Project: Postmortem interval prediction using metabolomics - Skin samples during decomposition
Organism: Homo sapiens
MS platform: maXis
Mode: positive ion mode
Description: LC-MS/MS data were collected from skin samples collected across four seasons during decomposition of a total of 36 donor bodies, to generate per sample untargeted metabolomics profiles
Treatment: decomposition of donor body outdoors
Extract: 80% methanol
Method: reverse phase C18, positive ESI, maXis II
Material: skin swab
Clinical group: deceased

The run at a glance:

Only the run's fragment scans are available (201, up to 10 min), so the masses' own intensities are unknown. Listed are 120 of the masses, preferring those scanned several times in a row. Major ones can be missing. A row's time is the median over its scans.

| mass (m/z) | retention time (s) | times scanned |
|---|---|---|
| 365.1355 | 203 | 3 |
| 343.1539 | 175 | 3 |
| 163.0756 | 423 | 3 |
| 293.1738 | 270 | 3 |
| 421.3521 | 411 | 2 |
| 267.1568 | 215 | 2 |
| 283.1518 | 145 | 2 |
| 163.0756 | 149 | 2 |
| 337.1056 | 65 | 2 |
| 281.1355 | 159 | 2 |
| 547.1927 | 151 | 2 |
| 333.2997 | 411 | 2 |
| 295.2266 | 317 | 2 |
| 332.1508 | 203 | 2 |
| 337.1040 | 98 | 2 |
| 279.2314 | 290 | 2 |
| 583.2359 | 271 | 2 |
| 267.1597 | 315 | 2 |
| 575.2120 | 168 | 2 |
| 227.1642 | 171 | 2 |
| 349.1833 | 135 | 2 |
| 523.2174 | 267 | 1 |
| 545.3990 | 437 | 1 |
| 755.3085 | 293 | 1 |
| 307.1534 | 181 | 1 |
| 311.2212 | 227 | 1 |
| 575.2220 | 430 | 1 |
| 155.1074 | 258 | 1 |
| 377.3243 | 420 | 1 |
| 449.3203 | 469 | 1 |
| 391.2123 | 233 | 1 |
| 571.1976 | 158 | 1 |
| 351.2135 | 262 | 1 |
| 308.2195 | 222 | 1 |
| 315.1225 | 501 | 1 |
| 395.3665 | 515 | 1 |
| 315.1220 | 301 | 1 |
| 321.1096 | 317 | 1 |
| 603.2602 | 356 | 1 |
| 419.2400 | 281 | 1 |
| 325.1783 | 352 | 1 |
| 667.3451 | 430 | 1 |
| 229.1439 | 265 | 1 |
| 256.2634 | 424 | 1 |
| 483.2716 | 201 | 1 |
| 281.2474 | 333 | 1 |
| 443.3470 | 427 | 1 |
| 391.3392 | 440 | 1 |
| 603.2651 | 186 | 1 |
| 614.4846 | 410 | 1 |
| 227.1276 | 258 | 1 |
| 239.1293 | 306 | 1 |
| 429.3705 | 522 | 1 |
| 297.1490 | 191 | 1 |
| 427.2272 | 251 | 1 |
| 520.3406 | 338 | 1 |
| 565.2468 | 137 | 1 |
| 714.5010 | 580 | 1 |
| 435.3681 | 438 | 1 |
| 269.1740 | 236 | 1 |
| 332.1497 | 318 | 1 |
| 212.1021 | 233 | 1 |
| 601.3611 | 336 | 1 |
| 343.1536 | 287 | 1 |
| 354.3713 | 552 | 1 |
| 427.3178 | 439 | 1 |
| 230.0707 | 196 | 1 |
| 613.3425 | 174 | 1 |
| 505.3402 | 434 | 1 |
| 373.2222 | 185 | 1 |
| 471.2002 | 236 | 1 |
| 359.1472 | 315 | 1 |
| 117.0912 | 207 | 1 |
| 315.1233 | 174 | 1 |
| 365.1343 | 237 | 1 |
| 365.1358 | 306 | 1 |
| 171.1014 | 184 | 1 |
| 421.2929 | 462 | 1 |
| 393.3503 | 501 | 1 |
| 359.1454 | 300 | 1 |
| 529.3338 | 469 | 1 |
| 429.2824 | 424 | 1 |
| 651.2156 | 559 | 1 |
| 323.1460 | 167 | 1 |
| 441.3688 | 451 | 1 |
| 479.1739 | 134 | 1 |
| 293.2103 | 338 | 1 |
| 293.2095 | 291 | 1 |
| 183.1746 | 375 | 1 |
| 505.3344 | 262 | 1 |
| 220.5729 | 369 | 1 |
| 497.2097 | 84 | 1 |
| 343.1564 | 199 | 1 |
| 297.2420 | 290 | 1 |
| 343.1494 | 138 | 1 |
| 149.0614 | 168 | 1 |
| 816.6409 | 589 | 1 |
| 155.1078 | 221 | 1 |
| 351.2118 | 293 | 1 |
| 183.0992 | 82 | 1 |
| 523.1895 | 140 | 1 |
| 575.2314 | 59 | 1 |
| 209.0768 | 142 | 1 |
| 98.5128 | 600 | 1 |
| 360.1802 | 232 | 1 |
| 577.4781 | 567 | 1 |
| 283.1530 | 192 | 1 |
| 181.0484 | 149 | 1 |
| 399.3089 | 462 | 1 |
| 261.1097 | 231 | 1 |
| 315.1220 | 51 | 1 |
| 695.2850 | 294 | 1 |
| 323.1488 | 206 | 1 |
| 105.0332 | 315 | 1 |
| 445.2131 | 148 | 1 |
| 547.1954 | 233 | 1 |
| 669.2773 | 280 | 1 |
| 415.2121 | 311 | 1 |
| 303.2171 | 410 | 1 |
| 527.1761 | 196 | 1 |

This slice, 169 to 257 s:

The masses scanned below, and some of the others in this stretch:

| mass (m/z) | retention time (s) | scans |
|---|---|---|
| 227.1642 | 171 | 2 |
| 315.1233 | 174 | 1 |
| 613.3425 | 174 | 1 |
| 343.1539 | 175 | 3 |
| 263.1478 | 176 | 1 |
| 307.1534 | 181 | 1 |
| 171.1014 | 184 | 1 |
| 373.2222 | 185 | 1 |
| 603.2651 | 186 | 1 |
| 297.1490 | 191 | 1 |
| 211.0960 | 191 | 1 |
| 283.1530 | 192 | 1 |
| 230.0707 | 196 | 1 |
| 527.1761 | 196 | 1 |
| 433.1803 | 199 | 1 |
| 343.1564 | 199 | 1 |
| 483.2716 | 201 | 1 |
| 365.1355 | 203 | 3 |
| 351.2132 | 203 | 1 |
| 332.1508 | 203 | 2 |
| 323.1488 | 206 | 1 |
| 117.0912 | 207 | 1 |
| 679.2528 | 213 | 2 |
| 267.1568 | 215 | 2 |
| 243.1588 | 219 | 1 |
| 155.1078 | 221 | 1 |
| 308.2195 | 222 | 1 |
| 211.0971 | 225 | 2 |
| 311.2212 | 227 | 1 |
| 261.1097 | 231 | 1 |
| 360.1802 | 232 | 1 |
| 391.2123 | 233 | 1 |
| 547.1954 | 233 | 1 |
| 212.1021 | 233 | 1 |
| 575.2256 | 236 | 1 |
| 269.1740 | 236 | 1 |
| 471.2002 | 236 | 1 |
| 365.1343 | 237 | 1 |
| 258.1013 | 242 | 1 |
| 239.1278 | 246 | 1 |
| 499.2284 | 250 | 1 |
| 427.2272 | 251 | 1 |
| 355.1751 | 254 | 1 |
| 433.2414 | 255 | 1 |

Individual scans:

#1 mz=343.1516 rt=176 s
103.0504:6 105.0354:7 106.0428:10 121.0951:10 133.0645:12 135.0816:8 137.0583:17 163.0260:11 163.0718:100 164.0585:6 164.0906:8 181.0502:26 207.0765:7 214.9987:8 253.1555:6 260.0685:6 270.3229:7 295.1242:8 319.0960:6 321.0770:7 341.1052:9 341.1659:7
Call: Tentative composition C20H23O5+. This scan alone may not settle the call. Much of the strong signal is not assigned to this ion.

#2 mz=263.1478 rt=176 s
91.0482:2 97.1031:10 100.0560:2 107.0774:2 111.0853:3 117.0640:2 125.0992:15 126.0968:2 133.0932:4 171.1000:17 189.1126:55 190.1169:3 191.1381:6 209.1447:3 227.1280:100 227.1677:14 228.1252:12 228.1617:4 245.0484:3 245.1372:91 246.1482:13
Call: Mass differences fit H2O to 245.1372, 2 H2O to 227.1280. A weak lead: MG 9:1;O2, C12H22O6, [M+H]+.

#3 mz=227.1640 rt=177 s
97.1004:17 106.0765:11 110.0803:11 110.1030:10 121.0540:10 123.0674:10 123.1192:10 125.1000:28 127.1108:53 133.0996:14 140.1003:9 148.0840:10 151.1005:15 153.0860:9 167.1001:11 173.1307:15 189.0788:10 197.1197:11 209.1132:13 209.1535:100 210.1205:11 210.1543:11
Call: Mass differences fit H2O to 209.1535. Tentative composition C13H23O3+.

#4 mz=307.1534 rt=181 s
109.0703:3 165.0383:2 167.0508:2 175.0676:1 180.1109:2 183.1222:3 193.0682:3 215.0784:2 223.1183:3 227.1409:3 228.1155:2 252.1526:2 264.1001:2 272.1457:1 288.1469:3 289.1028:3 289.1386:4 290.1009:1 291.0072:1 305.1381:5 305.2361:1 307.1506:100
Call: Tentative composition C15H24NaO5+. Another ion of the same compound would help confirm this.

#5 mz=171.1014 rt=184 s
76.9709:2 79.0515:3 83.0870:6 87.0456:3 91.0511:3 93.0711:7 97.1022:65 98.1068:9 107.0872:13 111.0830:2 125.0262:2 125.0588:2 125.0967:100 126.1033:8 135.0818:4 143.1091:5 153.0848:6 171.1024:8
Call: The ion is C9H15O3+.

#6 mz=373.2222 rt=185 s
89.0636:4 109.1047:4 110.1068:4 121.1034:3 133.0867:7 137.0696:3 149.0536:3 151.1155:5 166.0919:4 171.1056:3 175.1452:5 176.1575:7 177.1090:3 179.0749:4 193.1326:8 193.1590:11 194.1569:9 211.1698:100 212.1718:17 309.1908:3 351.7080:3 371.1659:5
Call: Likely formula C19H32O7 ([M+H]+, ion C19H33O7+).

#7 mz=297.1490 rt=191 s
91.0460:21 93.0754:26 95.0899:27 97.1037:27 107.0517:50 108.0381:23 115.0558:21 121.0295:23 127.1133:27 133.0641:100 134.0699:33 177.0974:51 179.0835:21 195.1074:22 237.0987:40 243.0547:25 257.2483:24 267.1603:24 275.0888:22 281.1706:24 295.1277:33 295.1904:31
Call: The ion is C19H21O3+. This scan alone may not settle the call. Much of the strong signal is not assigned to this ion.

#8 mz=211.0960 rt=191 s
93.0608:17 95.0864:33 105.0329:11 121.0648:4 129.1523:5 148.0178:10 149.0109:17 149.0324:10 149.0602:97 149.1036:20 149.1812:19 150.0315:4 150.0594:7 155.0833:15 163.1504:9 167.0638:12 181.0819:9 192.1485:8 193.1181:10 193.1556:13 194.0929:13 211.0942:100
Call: Likely formula C11H14O4 ([M+H]+, ion C11H15O4+).
Ranked candidates for C11H14O4 [M+H]+:
- 2-(2-Hydroxyethoxy)ethyl benzoate, O=C(OCCOCCO)c1ccccc1 0.45
- none of these 0.55

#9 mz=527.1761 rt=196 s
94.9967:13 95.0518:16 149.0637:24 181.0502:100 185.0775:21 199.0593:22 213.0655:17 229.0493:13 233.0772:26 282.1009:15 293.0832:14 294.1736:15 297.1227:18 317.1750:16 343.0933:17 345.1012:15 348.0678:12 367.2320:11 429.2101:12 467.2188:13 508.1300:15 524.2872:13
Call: Tentative composition C24H31O13+. This scan alone may not settle the call. Much of the strong signal is not assigned to this ion.

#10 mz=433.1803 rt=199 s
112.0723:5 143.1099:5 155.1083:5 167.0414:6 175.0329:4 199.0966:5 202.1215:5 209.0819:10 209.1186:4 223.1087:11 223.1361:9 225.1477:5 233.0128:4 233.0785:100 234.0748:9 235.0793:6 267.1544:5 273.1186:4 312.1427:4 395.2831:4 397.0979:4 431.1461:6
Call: Formula candidates: C18H29N2O10+ 0.19. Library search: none.

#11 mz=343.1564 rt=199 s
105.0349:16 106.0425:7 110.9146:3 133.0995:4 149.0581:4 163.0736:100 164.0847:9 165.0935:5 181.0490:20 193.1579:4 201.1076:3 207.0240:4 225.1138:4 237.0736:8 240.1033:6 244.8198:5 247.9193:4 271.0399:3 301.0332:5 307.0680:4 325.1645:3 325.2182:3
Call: Tentative composition C20H23O5+. Much of the strong signal is not assigned to this ion.

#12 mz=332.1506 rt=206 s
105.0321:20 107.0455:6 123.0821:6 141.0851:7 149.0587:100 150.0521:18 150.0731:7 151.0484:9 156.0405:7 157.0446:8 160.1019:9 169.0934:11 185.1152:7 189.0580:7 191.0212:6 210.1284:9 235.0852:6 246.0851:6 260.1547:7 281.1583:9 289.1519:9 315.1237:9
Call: Tentative composition C18H22NO5+.

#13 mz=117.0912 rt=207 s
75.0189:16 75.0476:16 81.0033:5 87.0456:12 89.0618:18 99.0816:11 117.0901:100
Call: Mass differences fit H2O to 99.0816. The ion is C6H13O2+. This scan alone may not settle the call.

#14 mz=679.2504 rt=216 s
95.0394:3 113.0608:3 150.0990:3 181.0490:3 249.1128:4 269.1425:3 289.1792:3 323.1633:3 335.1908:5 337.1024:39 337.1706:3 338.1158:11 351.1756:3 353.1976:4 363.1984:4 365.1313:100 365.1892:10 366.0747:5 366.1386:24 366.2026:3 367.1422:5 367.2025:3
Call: Tentative composition C35H35N8O5S+. This scan alone may not settle the call.
Ranked candidates for C35H34N8O5S [M+H]+:
- [C-]#[N+]C(=Cc1cc2c(s1)-c1ccc(N(C)CCOC(=O)NCc3ccc(COc4nc(N)nc5nc[nH]c45)cc3)cc1C2(C)C)C(=O)OC 0.18
- COC(=O)C(C#N)=Cc1cc2c(s1)-c1ccc(N(C)CCOC(=O)NCc3ccc(COc4nc(N)nc5nc[nH]c45)cc3)cc1C2(C)C 0.10
- none of these 0.72

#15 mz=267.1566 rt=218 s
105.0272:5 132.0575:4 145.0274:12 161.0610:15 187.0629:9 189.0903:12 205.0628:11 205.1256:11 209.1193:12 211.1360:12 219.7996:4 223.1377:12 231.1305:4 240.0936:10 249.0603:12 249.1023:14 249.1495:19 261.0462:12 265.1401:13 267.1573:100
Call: The ion is C15H23O4+. This scan alone may not settle the call.

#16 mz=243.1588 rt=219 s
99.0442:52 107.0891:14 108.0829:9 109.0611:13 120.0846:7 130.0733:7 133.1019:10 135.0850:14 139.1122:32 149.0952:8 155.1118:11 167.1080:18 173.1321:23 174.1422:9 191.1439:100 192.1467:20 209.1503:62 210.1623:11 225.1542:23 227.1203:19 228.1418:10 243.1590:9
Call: Tentative composition C13H23O4+. This scan alone may not settle the call.

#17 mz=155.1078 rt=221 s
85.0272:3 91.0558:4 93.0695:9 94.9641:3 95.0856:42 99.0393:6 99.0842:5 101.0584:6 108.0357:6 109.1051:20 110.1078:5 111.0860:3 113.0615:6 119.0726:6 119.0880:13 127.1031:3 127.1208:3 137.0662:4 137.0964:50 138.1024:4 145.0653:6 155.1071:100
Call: Mass differences fit 2 H2O to 119.0880, C3H6 to 113.0615. Likely formula C9H14O2 ([M+H]+, ion C9H15O2+). Class: Lactones. This scan alone may not settle the call.
Ranked candidates for C9H14O2 [M+H]+:
- Octahydrocoumarin, trans-(-)-, O=C1CCC2CCCCC2O1 0.27
- 5-pent-1-enyloxolan-2-one, CCCC=CC1CCC(=O)O1 0.15
- 5-(3-methylbut-1-enyl)oxolan-2-one, CC(C)C=CC1CCC(=O)O1 0.04
- none of these 0.54

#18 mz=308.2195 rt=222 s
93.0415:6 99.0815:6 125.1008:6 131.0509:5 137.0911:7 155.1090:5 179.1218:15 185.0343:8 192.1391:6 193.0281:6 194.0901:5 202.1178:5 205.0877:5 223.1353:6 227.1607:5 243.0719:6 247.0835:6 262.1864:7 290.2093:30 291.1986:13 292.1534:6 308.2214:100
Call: Mass differences fit H2O to 290.2093. Tentative composition C18H30NO3+. This scan alone may not settle the call.

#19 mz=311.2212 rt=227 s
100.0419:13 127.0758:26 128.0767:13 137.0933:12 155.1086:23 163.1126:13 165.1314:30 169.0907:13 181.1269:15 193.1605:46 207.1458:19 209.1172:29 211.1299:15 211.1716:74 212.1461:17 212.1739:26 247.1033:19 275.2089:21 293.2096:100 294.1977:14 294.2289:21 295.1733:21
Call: Mass differences fit H2O to 293.2096. Tentative composition C18H31O4+.

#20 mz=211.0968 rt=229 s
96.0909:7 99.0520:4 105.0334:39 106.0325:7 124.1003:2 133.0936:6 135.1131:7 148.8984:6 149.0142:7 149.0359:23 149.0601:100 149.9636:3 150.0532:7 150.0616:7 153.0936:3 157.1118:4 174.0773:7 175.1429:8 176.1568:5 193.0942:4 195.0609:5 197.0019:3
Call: Likely 2-(2-Hydroxyethoxy)ethyl benzoate, O=C(OCCOCCO)c1ccccc1 (C11H14O4, [M+H]+). Class: Benzene and substituted derivatives. This scan alone may not settle the call.
Ranked candidates for C11H14O4 [M+H]+:
- 2-(2-Hydroxyethoxy)ethyl benzoate, O=C(OCCOCCO)c1ccccc1 0.77
- none of these 0.23

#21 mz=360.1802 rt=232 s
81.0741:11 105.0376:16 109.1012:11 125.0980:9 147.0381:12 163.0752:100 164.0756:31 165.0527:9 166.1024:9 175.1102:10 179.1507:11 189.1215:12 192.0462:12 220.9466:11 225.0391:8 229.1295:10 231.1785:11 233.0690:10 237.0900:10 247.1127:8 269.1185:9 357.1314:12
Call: Likely Di(propylene glycol) dibenzoate, CC(COCC(C)OC(=O)c1ccccc1)OC(=O)c1ccccc1 or a close isomer (C20H22O5, [M+NH4]+). Class: Benzene and substituted derivatives. This scan alone may not settle the call.
Ranked candidates for C20H22O5 [M+NH4]+:
- Di(propylene glycol) dibenzoate, CC(COCC(C)OC(=O)c1ccccc1)OC(=O)c1ccccc1 0.46
- 2-(2-benzoyloxypropoxy)propyl benzoate, CC(COC(=O)c1ccccc1)OCC(C)OC(=O)c1ccccc1 0.19
- 2-(1-benzoyloxypropan-2-yloxy)propyl benzoate, CC(COC(=O)c1ccccc1)OC(C)COC(=O)c1ccccc1 0.09
- 3-(3-benzoyloxypropoxy)propyl benzoate, O=C(OCCCOCCCOC(=O)c1ccccc1)c1ccccc1 0.08
- none of these 0.18

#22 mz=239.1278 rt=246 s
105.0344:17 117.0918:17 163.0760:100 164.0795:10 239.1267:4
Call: Likely formula C13H18O4 ([M+H]+, ion C13H19O4+). Class: Benzene and substituted derivatives.

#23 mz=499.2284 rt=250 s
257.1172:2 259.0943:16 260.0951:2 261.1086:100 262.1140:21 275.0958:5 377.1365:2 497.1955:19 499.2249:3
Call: Appears at about the same time as scan 22, and together they fit one molecule, C13H18O4, as [M+H]+ there and [2M+Na]+ here. The ion is then C26H36NaO8+.

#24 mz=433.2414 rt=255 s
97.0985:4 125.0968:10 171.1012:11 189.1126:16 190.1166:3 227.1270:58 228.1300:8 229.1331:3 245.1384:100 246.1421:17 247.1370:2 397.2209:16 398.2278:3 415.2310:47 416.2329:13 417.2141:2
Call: Tentative composition C21H37O9+.

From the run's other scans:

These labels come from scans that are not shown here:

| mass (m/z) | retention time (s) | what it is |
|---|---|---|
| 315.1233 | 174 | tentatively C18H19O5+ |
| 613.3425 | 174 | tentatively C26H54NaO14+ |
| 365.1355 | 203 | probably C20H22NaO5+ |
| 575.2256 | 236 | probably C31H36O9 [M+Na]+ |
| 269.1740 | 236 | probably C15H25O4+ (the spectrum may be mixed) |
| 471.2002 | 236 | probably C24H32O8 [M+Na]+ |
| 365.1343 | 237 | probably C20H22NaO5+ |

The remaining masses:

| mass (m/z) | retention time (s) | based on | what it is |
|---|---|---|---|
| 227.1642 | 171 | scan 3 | tentatively C13H23O3+ |
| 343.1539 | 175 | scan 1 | tentatively C20H23O5+ (the spectrum may be mixed) |
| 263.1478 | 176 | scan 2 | tentatively MG 9:1;O2, C12H22O6 [M+H]+ |
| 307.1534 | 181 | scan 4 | tentatively C15H24NaO5+ |
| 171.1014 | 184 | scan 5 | C9H15O3+ |
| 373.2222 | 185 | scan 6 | probably C19H32O7 [M+H]+ |
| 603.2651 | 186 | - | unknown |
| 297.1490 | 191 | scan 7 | probably C19H21O3+ (the spectrum may be mixed) |
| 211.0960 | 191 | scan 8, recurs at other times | probably C11H14O4 [M+H]+ (perhaps background, or a peak's tail) |
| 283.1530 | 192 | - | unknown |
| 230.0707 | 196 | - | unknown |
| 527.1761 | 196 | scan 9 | tentatively C24H31O13+ (the spectrum may be mixed) |
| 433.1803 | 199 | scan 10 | unknown |
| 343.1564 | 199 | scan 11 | tentatively C20H23O5+ (the spectrum may be mixed) |
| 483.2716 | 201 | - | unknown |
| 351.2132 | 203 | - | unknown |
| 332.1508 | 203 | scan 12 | tentatively C18H22NO5+ |
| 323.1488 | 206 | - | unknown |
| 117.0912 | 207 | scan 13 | probably C6H13O2+ |
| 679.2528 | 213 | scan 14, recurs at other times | tentatively C35H35N8O5S+ (perhaps background, or a peak's tail) |
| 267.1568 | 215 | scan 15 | probably C15H23O4+ |
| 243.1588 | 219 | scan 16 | tentatively C13H23O4+ |
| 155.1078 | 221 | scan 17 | probably C9H14O2 [M+H]+ |
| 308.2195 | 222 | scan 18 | tentatively C18H30NO3+ |
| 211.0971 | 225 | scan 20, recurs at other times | likely 2-(2-Hydroxyethoxy)ethyl benzoate, C11H14O4 [M+H]+, usually a lab contaminant (perhaps background, or a peak's tail) |
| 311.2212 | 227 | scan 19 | tentatively C18H31O4+ |
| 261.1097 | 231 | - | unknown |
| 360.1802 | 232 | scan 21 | likely Di(propylene glycol) dibenzoate or an isomer, C20H22O5 [M+NH4]+, usually a lab contaminant |
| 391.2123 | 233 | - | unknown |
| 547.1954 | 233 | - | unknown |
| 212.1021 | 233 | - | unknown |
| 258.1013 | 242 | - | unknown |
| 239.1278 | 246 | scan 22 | probably C13H18O4 [M+H]+ |
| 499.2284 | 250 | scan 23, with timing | probably [2M+Na]+ of the molecule that gives 239.1278 (C13H18O4) |
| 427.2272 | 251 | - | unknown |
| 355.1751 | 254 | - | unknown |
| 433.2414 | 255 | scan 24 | tentatively C21H37O9+ |

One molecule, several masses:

- At 246 s, 2 masses probably come from one molecule, C13H18O4: 239.1278 [M+H]+ and 499.2284 [2M+Na]+.